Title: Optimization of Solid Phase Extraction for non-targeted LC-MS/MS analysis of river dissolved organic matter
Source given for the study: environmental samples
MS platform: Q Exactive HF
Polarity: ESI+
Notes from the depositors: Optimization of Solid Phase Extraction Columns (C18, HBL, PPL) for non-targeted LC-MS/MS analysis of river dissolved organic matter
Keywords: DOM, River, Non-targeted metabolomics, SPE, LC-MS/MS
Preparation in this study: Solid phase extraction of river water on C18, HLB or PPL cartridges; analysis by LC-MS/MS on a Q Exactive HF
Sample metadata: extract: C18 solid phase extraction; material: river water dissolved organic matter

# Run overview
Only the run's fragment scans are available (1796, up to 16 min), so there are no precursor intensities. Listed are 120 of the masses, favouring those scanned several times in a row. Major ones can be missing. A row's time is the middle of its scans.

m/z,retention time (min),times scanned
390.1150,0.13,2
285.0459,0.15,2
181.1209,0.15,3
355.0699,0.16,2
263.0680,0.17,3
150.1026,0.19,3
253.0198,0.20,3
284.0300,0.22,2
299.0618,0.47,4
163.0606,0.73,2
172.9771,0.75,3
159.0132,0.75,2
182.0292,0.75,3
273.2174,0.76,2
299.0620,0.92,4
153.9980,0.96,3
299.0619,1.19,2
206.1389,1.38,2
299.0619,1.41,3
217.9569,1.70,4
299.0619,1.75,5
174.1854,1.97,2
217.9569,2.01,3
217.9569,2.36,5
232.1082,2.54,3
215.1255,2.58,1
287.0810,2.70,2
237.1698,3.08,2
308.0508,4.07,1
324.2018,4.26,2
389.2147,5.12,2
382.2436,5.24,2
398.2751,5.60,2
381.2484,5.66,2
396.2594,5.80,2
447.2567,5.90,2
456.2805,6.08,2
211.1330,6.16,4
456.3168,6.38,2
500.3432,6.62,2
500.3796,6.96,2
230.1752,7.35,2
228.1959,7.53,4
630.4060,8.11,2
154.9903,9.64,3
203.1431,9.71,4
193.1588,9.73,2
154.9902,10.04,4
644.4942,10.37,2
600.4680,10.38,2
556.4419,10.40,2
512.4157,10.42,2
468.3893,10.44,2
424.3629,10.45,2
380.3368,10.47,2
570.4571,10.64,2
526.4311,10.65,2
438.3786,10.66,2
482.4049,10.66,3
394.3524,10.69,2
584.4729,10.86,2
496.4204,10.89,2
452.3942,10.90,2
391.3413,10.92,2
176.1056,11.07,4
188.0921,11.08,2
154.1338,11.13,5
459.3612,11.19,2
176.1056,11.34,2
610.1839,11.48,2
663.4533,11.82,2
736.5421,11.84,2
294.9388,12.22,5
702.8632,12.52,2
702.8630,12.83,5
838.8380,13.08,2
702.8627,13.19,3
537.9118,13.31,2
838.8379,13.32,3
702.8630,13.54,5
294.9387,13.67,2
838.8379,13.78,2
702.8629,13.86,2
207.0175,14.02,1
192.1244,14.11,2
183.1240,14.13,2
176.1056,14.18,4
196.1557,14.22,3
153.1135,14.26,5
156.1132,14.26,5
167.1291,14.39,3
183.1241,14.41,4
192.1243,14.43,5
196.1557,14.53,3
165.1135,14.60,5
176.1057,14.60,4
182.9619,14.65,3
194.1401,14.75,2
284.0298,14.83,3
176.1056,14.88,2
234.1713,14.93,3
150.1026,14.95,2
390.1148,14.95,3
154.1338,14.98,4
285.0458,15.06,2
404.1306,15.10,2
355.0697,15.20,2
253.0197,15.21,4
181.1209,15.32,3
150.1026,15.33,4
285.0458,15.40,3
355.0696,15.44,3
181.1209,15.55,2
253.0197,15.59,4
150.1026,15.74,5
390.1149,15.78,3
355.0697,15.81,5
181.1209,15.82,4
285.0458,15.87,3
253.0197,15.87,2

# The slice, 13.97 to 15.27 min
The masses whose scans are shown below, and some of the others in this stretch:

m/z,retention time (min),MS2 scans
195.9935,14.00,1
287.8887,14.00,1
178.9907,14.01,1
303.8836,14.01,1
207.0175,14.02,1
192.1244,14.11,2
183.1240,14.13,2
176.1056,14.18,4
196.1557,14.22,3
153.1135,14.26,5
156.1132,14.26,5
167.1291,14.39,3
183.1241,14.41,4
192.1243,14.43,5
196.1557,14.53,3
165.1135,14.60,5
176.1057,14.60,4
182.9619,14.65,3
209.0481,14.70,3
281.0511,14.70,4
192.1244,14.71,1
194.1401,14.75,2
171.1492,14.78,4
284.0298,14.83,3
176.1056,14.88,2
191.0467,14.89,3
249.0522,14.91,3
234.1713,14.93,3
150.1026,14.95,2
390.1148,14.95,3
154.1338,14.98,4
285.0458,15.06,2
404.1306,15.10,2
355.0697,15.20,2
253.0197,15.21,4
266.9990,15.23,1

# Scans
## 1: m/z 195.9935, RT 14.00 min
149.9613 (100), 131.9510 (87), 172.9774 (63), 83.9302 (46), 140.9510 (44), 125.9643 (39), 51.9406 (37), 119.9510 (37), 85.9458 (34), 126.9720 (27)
Reads as inorganic or metal-containing ion. (p = 0.80)

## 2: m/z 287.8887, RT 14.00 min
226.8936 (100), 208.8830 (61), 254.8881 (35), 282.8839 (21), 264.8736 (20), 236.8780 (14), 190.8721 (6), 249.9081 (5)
Reads as inorganic or metal-containing ion. (p = 0.80)

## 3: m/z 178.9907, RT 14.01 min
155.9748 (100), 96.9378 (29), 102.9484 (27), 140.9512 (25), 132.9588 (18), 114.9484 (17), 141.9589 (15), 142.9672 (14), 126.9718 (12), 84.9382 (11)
Reads as inorganic or metal-containing ion. (p = 0.80)

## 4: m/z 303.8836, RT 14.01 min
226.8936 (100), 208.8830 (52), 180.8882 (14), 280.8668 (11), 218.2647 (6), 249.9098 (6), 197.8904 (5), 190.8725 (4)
Reads as inorganic or metal-containing ion. (p = 0.80)

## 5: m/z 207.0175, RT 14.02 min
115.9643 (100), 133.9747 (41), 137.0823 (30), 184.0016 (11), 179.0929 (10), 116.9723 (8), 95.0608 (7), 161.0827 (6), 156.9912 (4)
By mass alone: 95.0608 C5H7N2+.

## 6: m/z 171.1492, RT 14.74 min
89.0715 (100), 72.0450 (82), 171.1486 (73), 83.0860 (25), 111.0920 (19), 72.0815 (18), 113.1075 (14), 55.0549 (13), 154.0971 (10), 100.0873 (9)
Likely formula C9H18N2O ([M+H]+, ion C9H19N2O+). (p = 0.87).
Fragment ions:
55.0549 C4H7+ (C5H12N2O lost)
72.0450 C3H6NO+ (C6H13N lost)
72.0815 C4H10N+ (C5H9NO lost)
83.0860 C6H11+ (C3H8N2O lost)
89.0715 C3H9N2O+ (C6H10 lost)
111.0920 C6H11N2+ (C3H8O lost)
113.1075 C6H13N2+ (C3H6O lost)
171.1486 C9H19N2O+ precursor
Candidates for C9H18N2O [M+H]+, with the chance of each:
0.14 3-Cyclohexyl-1,1-dimethylurea, CN(C)C(=O)NC1CCCCC1
0.86 something else

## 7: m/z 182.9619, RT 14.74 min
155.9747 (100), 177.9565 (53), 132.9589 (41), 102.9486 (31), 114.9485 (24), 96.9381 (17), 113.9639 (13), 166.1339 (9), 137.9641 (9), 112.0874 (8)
Reads as inorganic or metal-containing ion. (p = 0.80)

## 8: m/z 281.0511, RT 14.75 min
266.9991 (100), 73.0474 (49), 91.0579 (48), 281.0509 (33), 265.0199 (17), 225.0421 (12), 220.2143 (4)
Reads as siloxane background ion. (p = 0.95)

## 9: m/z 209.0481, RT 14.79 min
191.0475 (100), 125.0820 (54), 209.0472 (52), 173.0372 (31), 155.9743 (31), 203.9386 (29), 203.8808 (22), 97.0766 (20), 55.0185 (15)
By mass alone: 97.0766 C5H9N2+.

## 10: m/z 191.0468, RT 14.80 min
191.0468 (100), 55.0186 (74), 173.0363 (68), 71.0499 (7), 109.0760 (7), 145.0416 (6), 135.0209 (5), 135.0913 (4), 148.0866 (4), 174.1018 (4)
Losses from the precursor: H2O to 173.0363. By mass alone: 109.0760 C6H9N2+.

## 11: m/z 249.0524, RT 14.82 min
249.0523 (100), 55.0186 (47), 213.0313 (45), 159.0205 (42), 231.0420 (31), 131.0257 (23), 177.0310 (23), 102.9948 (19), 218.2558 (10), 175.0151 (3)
Tentative composition C9H14O6P+. (p = 0.79).
Fragment ions:
55.0186 C3H3O+ (C6H11O5P lost)
159.0205 C6H8O3P+ (C3H6O3 lost)
175.0151 C6H8O4P+ (C3H6O2 lost)
177.0310 C6H10O4P+ (C3H4O2 lost)
213.0313 C9H10O4P+ (2 H2O lost)
231.0420 C9H12O5P+ (H2O lost)
249.0523 C9H14O6P+ precursor

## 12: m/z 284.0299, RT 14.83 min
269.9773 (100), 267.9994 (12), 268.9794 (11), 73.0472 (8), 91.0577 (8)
Reads as inorganic or metal-containing ion. (p = 0.80)

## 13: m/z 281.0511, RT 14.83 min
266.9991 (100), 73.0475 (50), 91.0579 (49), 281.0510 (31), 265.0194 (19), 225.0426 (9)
Reads as siloxane background ion. (p = 0.95)

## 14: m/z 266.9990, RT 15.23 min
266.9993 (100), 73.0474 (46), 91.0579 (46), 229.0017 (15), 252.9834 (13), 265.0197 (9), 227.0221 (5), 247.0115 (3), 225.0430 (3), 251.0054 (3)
Reads as metal adduct ion. (p = 0.59)

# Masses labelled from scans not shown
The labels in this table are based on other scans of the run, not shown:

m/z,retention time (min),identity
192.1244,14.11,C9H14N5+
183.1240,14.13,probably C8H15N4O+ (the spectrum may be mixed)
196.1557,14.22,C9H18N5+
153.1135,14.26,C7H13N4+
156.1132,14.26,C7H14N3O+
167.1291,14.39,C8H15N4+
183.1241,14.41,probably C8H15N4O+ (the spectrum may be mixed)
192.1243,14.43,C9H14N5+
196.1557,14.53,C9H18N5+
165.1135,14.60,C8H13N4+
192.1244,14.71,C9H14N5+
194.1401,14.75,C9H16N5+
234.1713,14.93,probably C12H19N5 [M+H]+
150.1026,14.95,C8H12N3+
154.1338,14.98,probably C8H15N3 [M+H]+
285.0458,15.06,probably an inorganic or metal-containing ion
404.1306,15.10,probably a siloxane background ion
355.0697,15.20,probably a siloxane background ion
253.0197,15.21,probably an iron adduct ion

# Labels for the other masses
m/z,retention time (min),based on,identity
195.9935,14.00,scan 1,probably an inorganic or metal-containing ion
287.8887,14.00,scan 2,probably an inorganic or metal-containing ion
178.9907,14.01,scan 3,probably an inorganic or metal-containing ion
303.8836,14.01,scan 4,probably an inorganic or metal-containing ion
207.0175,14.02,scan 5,unknown
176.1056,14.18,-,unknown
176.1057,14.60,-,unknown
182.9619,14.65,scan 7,probably an inorganic or metal-containing ion
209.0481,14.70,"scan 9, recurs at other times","unknown (perhaps background, or a peak's tail)"
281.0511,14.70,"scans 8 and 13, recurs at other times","probably a siloxane background ion (perhaps background, or a peak's tail)"
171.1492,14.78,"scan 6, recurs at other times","probably C9H18N2O [M+H]+ (perhaps background, or a peak's tail)"
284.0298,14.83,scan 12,probably an inorganic or metal-containing ion
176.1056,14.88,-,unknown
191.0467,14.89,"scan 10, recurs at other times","unknown (perhaps background, or a peak's tail)"
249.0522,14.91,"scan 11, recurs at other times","tentatively C9H14O6P+ (perhaps background, or a peak's tail)"
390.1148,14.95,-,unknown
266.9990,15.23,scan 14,probably a metal adduct ion